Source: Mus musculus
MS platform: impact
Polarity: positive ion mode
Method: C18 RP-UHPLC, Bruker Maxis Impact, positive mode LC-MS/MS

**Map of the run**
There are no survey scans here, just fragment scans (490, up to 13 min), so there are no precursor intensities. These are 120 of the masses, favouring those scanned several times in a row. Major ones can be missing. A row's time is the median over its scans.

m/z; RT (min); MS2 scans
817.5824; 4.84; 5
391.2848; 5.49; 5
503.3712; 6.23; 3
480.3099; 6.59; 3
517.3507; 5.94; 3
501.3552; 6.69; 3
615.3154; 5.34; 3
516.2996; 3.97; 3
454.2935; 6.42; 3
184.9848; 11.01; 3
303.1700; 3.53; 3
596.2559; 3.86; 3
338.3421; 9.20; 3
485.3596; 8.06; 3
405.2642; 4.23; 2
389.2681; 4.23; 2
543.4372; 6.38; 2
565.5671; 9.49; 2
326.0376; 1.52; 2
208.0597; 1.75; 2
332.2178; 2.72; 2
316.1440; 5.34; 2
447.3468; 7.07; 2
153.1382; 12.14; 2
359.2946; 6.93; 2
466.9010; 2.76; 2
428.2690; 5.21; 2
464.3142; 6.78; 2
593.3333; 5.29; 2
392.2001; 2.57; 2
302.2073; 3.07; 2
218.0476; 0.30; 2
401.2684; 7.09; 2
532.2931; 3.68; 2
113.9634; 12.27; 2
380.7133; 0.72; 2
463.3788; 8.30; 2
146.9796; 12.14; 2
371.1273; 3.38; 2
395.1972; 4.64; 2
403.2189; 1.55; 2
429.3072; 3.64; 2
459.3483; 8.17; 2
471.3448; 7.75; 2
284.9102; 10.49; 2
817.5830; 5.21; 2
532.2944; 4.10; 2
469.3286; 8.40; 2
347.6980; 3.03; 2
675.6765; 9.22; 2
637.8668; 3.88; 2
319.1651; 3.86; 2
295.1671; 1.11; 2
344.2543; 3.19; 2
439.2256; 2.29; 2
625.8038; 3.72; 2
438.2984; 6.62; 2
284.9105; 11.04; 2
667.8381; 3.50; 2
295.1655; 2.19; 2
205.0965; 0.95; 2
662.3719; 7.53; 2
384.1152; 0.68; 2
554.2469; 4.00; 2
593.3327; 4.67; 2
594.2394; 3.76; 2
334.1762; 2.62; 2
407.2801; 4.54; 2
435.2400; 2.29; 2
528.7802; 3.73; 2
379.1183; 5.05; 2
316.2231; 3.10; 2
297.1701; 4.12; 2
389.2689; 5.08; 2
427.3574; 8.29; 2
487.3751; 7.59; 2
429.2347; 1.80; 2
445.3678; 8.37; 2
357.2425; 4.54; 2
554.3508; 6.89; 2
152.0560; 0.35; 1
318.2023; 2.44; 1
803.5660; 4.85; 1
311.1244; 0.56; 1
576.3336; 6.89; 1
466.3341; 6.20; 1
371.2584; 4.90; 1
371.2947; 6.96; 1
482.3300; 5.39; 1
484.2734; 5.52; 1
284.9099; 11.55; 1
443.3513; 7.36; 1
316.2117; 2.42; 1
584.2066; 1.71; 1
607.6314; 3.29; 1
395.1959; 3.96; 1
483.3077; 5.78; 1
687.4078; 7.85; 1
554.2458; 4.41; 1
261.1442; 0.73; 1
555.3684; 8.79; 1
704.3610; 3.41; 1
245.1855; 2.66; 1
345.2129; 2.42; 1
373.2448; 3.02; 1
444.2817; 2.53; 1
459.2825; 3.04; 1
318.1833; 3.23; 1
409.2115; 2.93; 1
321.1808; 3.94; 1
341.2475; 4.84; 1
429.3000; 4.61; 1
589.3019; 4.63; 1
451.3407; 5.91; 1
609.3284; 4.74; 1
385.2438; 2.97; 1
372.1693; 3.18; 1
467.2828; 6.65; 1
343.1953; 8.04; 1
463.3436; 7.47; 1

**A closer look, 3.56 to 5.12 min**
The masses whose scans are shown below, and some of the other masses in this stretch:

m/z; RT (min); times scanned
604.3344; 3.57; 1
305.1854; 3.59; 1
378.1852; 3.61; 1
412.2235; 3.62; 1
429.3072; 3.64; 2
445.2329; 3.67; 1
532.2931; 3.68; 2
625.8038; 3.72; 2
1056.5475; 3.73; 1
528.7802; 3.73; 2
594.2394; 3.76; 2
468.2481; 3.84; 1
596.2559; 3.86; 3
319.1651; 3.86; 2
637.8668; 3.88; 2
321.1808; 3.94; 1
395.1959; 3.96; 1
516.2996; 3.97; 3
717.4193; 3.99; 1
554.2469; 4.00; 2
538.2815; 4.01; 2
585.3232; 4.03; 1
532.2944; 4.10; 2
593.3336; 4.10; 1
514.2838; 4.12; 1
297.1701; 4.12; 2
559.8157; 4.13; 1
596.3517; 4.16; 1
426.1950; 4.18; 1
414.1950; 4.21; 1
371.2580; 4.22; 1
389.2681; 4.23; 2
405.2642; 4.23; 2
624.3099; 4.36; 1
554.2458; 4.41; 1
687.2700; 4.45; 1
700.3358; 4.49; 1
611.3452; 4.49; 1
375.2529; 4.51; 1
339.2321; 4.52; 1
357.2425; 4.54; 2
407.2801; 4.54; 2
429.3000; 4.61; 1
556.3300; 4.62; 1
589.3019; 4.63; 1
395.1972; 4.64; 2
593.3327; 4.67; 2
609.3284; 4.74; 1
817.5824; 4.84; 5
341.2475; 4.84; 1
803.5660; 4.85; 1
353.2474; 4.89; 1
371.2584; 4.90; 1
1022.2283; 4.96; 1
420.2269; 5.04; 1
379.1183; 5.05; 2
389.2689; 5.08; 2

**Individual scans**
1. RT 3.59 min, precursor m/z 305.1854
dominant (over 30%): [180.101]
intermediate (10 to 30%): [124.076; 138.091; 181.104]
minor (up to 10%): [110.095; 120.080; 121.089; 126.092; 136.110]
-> Candidate ion formulas, none certain: C17H25N2O3+, score 0.63. The first would be C17H24N2O3 as [M+H]+. Under C17H25N2O3+: fragments: 180.101 C10H14NO2+, 138.091 C8H12NO+, 126.092 C7H12NO+, 124.076 C7H10NO+, 120.080 C8H10N+. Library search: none.

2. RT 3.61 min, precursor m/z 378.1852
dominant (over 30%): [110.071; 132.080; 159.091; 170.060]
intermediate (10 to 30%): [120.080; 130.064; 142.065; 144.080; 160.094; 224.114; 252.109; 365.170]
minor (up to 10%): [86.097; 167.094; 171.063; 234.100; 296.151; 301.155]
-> Low-mass fragments fit 159.091 C10H11N2+, 144.080 C10H10N+, 142.065 C10H8N+, 132.080 C9H10N+, 130.064 C9H8N+, 120.080 C8H10N+. Candidate ion formulas, none certain: C19H28N3O3S+, score 0.11. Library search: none.

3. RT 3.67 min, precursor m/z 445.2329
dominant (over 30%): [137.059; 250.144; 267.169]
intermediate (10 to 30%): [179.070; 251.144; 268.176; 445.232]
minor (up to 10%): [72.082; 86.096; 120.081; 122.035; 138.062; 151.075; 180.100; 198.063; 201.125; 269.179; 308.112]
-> Tentatively JBIR-94, COc1cc(CCC(=O)NCCCCNC(=O)CCc2ccc(O)c(OC)c2)ccc1O (C24H32N2O6, [M+H]+). Likely class: Phenols.
Assigned peaks: 86.096: C5H12N+ | 120.081: C8H10N+ | 137.059: C8H9O2+ | 179.070: C10H11O3+ | 250.144: C14H20NO3+ | 267.169: C14H23N2O3+ | 268.176: C11H26NO6+ | 445.232: C24H33N2O6+ (precursor)
Chance of each structure for C24H32N2O6 [M+H]+: JBIR-94, COc1cc(CCC(=O)NCCCCNC(=O)CCc2ccc(O)c(OC)c2)ccc1O, p=66% | none of these, p=34%

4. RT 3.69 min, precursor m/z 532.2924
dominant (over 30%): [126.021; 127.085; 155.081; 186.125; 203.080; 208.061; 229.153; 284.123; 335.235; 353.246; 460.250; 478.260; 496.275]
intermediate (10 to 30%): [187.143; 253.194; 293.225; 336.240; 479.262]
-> Composition C26H46NO8S+; not identified further. This scan alone may not settle the call.

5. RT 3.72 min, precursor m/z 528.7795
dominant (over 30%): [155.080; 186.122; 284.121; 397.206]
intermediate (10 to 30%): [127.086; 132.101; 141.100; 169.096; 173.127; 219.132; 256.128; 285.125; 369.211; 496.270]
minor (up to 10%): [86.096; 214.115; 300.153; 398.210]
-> Low-mass fragments fit 132.101 C6H14NO2+, 86.096 C5H12N+. No formula scored well. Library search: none.

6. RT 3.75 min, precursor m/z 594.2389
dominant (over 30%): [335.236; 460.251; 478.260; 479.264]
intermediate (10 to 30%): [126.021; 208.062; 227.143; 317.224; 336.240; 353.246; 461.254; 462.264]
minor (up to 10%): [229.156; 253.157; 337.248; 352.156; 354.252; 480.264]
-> Likely formula C26H43NO10S2 ([M+H]+, ion C26H44NO10S2+). Likely class: Steroids and steroid derivatives.
Assigned peaks: 126.021: C2H8NO3S+ | 227.143: C16H19O+ | 253.157: C18H21O+ | 317.224: C24H29+ | 335.236: C24H31O+ | 352.156: C18H26NO4S+ | 353.246: C24H33O2+ | 460.251: C22H38NO9+
Chance of each structure for C26H43NO10S2 [M+H]+: CC(CCC(=O)NCCS(=O)(=O)O)C1CCC2C3C(=O)CC4CC(OS(=O)(=O)O)CCC4(C)C3CC(O)C12C (in silico), p=4% | CC(CCC(=O)NCCS(=O)(=O)O)C1CCC2C3C(OS(=O)(=O)O)CC4CC(=O)CCC4(C)C3CC(O)C12C (in silico), p=3% | CC(CCC(=O)NCCS(=O)(=O)O)C1CCC2C3C(O)CC4CC(=O)CCC4(C)C3CC(OS(=O)(=O)O)C12C (in silico), p=3% | none of these, p=90%

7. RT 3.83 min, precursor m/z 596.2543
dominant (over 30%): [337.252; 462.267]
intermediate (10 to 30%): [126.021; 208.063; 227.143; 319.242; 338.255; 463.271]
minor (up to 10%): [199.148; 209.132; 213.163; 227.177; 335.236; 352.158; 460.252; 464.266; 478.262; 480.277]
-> [M+H]+ of C26H45NO10S2; a weak lead is 3-Sulfocholyltaurine, CC(CCC(=O)NCCS(=O)(=O)O)C1CCC2C3C(O)CC4CC(OS(=O)(=O)O)CCC4(C)C3CC(O)C12C or something close to it. Likely class: Steroids and steroid derivatives.
Assigned peaks: 126.021: C2H8NO3S+ | 199.148: C15H19+ | 208.063: C7H14NO4S+ | 209.132: C16H17+ | 213.163: C16H21+ | 227.143: C16H19O+ | 319.242: C24H31+ | 335.236: C24H31O+ | 337.252: C24H33O+ | 464.266: C22H42NO7S+ | 478.262: C22H40NO10+ | 480.277: C22H42NO10+
Chance of each structure for C26H45NO10S2 [M+H]+: 3-Sulfocholyltaurine, CC(CCC(=O)NCCS(=O)(=O)O)C1CCC2C3C(O)CC4CC(OS(=O)(=O)O)CCC4(C)C3CC(O)C12C, p=40% | CC(CCC(=O)NCCS(=O)(=O)O)C1CCC2C3C(OS(=O)(=O)O)CC4CC(O)CCC4(C)C3CC(O)C12C, p=13% | CC(CCC(=O)NCCS(=O)(=O)O)C1CCC2C3C(OS(=O)(=O)O)C(O)C4CC(O)CCC4(C)C3CCC12C, p=6% | none of these, p=41%

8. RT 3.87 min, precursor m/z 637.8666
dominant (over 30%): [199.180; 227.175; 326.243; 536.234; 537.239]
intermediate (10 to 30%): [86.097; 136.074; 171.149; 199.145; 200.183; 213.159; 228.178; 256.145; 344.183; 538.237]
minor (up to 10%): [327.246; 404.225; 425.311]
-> Low-mass fragments fit 171.149 C9H19N2O+, 86.097 C5H12N+. No formula scored well. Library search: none.

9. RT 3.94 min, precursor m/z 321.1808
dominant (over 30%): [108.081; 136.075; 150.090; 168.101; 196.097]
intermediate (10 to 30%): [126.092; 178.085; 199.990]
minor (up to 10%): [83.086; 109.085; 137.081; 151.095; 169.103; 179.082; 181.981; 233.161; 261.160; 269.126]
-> Likely formula C17H24N2O4 ([M+H]+, ion C17H25N2O4+).
Assigned peaks: 83.086: C6H11+ | 108.081: C7H10N+ | 126.092: C7H12NO+ | 136.075: C8H10NO+ | 150.090: C9H12NO+ | 168.101: C9H14NO2+ | 179.082: C9H11N2O2+ | 196.097: C10H14NO3+ | 261.160: C15H21N2O2+ (loss of C2H4O2)

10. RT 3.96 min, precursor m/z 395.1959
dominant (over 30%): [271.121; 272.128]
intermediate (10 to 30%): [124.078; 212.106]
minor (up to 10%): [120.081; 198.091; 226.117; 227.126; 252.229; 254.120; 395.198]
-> Tentative composition C23H27N2O4+.
Assigned peaks: 120.081: C8H10N+ | 198.091: C13H12NO+ | 212.106: C14H14NO+ | 227.126: C12H19O4+ | 271.121: C16H17NO3+• | 272.128: C16H18NO3+ | 395.198: C23H27N2O4+ (precursor)

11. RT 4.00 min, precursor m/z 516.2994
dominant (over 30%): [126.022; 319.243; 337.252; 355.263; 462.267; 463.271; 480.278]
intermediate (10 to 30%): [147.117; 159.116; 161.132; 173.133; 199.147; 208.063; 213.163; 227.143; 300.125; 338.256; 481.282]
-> Neutral formula C26H45NO7S ([M+H]+); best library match taurohyocholic acid, SMILES CC(CCC(=O)NCCS(=O)(=O)O)C1CCC2C3C(O)C(O)C4CC(O)CCC4(C)C3CCC12C. Class: Steroids and steroid derivatives.
Assigned peaks: 126.022: C2H8NO3S+ | 147.117: C11H15+ | 159.116: C12H15+ | 161.132: C12H17+ | 173.133: C13H17+ | 199.147: C15H19+ | 208.063: C7H14NO4S+ | 213.163: C16H21+ | 227.143: C16H19O+ | 300.125: C14H22NO4S+ | 337.252: C24H33O+ | 355.263: C24H35O2+ | 462.267: C26H40NO4S+ (loss of 3 H2O) | 480.278: C26H42NO5S+ (loss of 2 H2O)

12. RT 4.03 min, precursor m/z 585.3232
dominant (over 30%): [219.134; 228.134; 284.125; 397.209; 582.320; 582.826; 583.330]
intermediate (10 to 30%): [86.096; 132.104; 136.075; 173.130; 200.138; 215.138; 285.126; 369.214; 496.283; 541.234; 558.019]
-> Low-mass fragments fit 86.096 C5H12N+. No formula scored well. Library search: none.

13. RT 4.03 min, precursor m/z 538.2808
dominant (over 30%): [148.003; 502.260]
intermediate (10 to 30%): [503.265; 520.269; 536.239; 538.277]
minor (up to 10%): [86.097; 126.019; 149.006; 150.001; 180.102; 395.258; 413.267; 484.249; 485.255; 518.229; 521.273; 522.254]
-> Comes out with scan 11, and together they fit one molecule, C26H45NO7S, as [M+H]+ there and [M+Na]+ here. That would make the ion C26H45NNaO7S+.
Assigned peaks: 180.102: C10H14NO2+ | 395.258: C21H40NaO3S+ | 413.267: C24H38NaO4+ | 520.269: C26H43NNaO6S+ (loss of H2O) | 538.277: C26H45NNaO7S+ (precursor)

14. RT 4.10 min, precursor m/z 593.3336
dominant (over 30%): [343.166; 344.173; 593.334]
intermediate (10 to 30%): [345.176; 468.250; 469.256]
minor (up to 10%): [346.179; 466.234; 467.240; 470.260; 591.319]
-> Likely formula C33H44N4O6 ([M+H]+, ion C33H45N4O6+). Likely class: Tetrapyrroles and derivatives.
Assigned peaks: 343.166: C19H23N2O4+ | 344.173: C19H24N2O4+• | 593.334: C33H45N4O6+ (precursor)
Chance of each structure for C33H44N4O6 [M+H]+: CCC1=C(C)C(Cc2[nH]c(C=C3N=C(CC4NC(=O)C(C)C4CC)C(C)=C3CCC(=O)O)c(CCC(=O)O)c2C)NC1=O (in silico), p=16% | none of these, p=84%

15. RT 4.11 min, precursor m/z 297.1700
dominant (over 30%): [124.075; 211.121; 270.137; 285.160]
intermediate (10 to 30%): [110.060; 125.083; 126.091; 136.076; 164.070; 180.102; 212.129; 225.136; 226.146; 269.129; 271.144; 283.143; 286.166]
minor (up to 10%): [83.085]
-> Low-mass fragments fit 136.076 C8H10NO+, 110.060 C6H8NO+, 83.085 C6H11+. No formula scored well. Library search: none.

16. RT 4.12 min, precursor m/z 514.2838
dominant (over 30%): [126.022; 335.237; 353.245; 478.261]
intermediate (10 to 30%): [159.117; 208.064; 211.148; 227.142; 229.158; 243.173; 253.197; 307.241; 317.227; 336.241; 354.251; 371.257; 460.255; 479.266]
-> Tentatively 7-oxo-taurodeoxycholate, CC(CCC(=O)NCCS(=O)(=O)O)C1CCC2C3C(=O)CC4CC(O)CCC4(C)C3CC(O)C12C (C26H43NO7S, [M+H]+). Likely class: Steroids and steroid derivatives.
Assigned peaks: 126.022: C2H8NO3S+ | 159.117: C12H15+ | 208.064: C7H14NO4S+ | 211.148: C16H19+ | 227.142: C16H19O+ | 229.158: C16H21O+ | 243.173: C17H23O+ | 253.197: C16H29S+ | 307.241: C23H31+ | 317.227: C24H29+ | 335.237: C24H31O+ | 353.245: C24H33O2+ | 371.257: C24H35O3+ | 478.261: C26H40NO5S+ (loss of 2 H2O)
Chance of each structure for C26H43NO7S [M+H]+: 7-oxo-taurodeoxycholate, CC(CCC(=O)NCCS(=O)(=O)O)C1CCC2C3C(=O)CC4CC(O)CCC4(C)C3CC(O)C12C, p=67% | none of these, p=33%

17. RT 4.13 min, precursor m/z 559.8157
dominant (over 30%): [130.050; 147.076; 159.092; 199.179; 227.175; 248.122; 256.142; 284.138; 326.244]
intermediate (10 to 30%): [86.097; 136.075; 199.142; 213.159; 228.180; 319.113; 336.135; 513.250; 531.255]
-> Low-mass fragments fit 159.092 C10H11N2+, 147.076 C5H11N2O3+, 130.050 C5H8NO3+. No formula scored well. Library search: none.

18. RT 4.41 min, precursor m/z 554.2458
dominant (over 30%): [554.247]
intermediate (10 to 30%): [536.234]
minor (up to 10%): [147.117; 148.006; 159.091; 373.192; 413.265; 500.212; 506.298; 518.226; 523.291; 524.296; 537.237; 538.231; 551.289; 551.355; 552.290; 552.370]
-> Precursor loses H2O to 536.234, 3 H2O to 500.212. Low-mass fragments fit 159.091 C10H11N2+. No formula scored well. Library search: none.

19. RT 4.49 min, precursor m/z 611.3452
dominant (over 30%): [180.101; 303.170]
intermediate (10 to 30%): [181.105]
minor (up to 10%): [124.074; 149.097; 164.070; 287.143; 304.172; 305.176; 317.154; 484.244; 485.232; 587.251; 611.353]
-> Likely formula C33H46N4O7 ([M+H]+, ion C33H47N4O7+). Likely class: Tetrapyrroles and derivatives.
Assigned peaks: 180.101: C10H14NO2+ | 303.170: C17H23N2O3+ | 484.244: C26H34N3O6+

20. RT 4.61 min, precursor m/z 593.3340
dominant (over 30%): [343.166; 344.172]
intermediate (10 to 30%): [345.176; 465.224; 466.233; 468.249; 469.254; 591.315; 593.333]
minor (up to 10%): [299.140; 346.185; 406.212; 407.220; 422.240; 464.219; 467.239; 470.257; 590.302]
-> Likely formula C33H44N4O6 ([M+H]+, ion C33H45N4O6+). Likely class: Tetrapyrroles and derivatives.
Assigned peaks: 343.166: C22H21N3O+• | 344.172: C19H24N2O4+• | 464.219: C31H30NO3+ | 466.233: C26H32N3O5+ | 468.249: C26H34N3O5+ | 469.254: C26H35N3O5+• | 593.333: C33H45N4O6+ (precursor)
Chance of each structure for C33H44N4O6 [M+H]+: CCC1=C(C)C(=O)NC1CC1=NC(=Cc2[nH]c(CC3NC(=O)C(CC)C3C)c(C)c2CCC(=O)O)C(CCC(=O)O)=C1C (in silico), p=12% | CCC=C(C)C(Cc1[nH]c(C=C2N=C(CC3NC(=O)C(C)=C3CC)C(C)=C2CCC(=O)O)c(CCC(=O)O)c1C)NC=O, p=4% | none of these, p=84%

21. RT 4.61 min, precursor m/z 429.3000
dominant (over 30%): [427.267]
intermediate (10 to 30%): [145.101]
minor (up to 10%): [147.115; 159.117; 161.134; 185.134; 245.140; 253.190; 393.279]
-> Tentative composition C27H41O4+. Much of the strong signal is not assigned to this ion.

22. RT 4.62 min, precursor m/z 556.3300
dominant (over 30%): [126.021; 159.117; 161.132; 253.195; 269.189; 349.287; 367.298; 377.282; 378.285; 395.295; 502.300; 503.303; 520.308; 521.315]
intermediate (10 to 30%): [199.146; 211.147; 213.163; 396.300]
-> Likely formula C29H49NO7S ([M+H]+, ion C29H50NO7S+). Likely class: Steroids and steroid derivatives.
Assigned peaks: 126.021: C2H8NO3S+ | 159.117: C12H15+ | 161.132: C12H17+ | 211.147: C16H19+ | 213.163: C16H21+ | 253.195: C19H25+ | 269.189: C19H25O+ | 349.287: C26H37+ | 367.298: C26H39O+ | 377.282: C27H37O+ | 520.308: C29H46NO5S+ (loss of 2 H2O) | 521.315: C29H47NO5S+•
Chance of each structure for C29H49NO7S [M+H]+: CC(=CCCC(C)C1CCC2C3C(O)C(O)C4CC(O)CCC4(C)C3CCC12C)C(=O)NCCS(=O)(=O)O (in silico), p=7% | CC(CCCC(C)C1CCC2C3C(=O)CC4CC(O)CCC4(C)C3CC(O)C12C)C(=O)NCCS(=O)(=O)O (in silico), p=3% | none of these, p=90%

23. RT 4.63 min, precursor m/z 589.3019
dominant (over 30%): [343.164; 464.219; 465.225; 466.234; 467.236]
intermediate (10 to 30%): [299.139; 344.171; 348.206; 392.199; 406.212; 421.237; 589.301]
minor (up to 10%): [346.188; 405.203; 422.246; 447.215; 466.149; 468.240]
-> Likely formula C33H40N4O6 ([M+H]+, ion C33H41N4O6+). Likely class: Tetrapyrroles and derivatives.
Assigned peaks: 299.139: C17H19N2O3+ | 343.164: C19H23N2O4+ | 348.206: C22H26N3O+ | 392.199: C28H26NO+ | 405.203: C21H29N2O6+ | 406.212: C24H28N3O3+ | 447.215: C28H31O5+ | 465.225: C28H33O6+ | 589.301: C33H41N4O6+ (precursor)
Chance of each structure for C33H40N4O6 [M+H]+: CC=C1C(=CC2=NC(=Cc3[nH]c(CC4NC(=O)C(CC)=C4C)c(C)c3CCC(=O)O)C(CCC(=O)O)=C2C)NC(=O)C1C (in silico), p=13% | none of these, p=87%

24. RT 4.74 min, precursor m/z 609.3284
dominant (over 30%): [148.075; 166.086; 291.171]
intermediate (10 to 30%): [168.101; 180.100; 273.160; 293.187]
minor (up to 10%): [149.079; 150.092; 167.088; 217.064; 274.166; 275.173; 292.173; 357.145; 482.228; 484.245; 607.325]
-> Likely formula C33H44N4O7 ([M+H]+, ion C33H45N4O7+). Likely class: Tetrapyrroles and derivatives.
Assigned peaks: 148.075: C9H10NO+ | 166.086: C9H12NO2+ | 168.101: C9H14NO2+ | 180.100: C8H12N4O+• | 217.064: C16H9O+ | 273.160: C16H21N2O2+ | 291.171: C16H23N2O3+ | 293.187: C19H23N3+• | 357.145: C19H21N2O5+ | 482.228: C26H32N3O6+
Chance of each structure for C33H44N4O7 [M+H]+: CCC1=C(C)C(Cc2[nH]c(Cc3[nH]c(CC4NC(=O)C(C)=C4CCO)c(C)c3CCC(=O)O)c(CCC(=O)O)c2C)NC1=O, p=10% | none of these, p=90%

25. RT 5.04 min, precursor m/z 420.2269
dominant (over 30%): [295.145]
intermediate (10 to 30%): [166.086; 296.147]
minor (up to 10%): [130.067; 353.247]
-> Tentative composition C25H30N3O3+.
Assigned peaks: 166.086: C9H12NO2+ | 295.145: C18H19N2O2+

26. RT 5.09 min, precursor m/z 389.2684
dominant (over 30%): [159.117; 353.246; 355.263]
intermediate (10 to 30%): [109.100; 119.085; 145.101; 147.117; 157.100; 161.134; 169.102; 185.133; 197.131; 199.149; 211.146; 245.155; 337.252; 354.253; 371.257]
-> Composition C24H37O4+; not identified further. Likely class: Steroids and steroid derivatives.
Assigned peaks: 109.100: C8H13+ | 119.085: C9H11+ | 145.101: C11H13+ | 147.117: C11H15+ | 157.100: C12H13+ | 159.117: C12H15+ | 169.102: C13H13+ | 199.149: C15H19+ | 353.246: C24H33O2+ (loss of 2 H2O) | 371.257: C24H35O3+ (loss of H2O)
Chance of each structure: 3,12-Diketocholanic acid, CC(CCC(=O)O)C1CCC2C3CCC4CC(=O)CCC4(C)C3CC(=O)C12C as [M+H]+, p=27% | CC(CCC(=O)O)C1CCC2C3C(=O)C(O)C4CC(O)CCC4(C)C3CCC12C as [M+H-H2O]+, p=6% | 7-Ketodeoxycholic acid, CC(CCC(=O)O)C1CCC2C3C(=O)CC4CC(O)CCC4(C)C3CC(O)C12C as [M+H-H2O]+, p=4% | 3,7-Diketocholanic acid, CC(CCC(=O)O)C1CCC2C3C(=O)CC4CC(=O)CCC4(C)C3CCC12C as [M+H]+, p=3% | CC(CCC(=O)O)C1CCC2C3C(=O)CC4CC(O)CCC4(C)C3C(O)CC12C as [M+H-H2O]+, p=3% | none of these, p=57%

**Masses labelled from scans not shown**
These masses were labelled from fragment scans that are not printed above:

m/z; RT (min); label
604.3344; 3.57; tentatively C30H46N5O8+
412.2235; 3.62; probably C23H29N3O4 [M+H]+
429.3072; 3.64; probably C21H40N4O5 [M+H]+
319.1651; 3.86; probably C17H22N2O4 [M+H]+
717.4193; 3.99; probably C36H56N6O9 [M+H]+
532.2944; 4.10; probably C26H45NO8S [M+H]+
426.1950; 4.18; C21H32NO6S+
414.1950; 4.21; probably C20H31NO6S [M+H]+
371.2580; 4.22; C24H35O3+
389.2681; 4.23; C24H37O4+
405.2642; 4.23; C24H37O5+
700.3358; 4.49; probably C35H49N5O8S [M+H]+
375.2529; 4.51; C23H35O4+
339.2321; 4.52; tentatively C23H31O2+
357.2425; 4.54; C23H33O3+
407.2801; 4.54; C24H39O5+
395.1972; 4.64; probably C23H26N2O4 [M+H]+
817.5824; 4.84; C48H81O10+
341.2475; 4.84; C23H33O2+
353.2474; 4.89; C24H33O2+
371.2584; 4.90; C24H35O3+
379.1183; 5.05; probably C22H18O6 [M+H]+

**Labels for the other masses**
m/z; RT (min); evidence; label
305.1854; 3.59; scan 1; unlabelled
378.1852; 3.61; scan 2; unlabelled
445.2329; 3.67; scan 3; tentatively JBIR-94, C24H32N2O6 [M+H]+
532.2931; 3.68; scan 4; probably C26H46NO8S+
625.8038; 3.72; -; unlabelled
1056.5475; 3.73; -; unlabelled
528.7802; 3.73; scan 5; unlabelled
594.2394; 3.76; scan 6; probably C26H43NO10S2 [M+H]+
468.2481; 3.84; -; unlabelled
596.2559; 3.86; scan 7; tentatively 3-Sulfocholyltaurine or an isomer, C26H45NO10S2 [M+H]+
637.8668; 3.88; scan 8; unlabelled
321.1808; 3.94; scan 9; probably C17H24N2O4 [M+H]+
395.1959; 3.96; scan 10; tentatively C23H27N2O4+
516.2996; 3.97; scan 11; putatively taurohyocholic acid, C26H45NO7S [M+H]+
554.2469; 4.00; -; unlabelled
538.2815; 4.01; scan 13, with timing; probably [M+Na]+ of the molecule that gives 516.2996 (putatively taurohyocholic acid)
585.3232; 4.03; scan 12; unlabelled
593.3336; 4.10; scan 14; probably C33H44N4O6 [M+H]+
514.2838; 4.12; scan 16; tentatively 7-oxo-taurodeoxycholate, C26H43NO7S [M+H]+
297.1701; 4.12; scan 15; unlabelled
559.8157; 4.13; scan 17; unlabelled
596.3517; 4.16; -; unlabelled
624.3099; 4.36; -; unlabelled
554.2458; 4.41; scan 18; unlabelled
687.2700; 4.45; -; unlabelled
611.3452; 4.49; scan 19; probably C33H46N4O7 [M+H]+
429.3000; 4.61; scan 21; tentatively C27H41O4+ (the spectrum may be mixed)
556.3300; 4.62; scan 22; probably C29H49NO7S [M+H]+
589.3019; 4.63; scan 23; probably C33H40N4O6 [M+H]+
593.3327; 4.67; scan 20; probably C33H44N4O6 [M+H]+
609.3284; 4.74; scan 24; probably C33H44N4O7 [M+H]+
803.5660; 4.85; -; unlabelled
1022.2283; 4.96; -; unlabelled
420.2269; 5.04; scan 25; tentatively C25H30N3O3+
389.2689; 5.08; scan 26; C24H37O4+

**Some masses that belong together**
- At 3.97 min, 2 masses probably come from one molecule, putatively taurohyocholic acid (C26H45NO7S): 516.2996 [M+H]+ and 538.2815 [M+Na]+.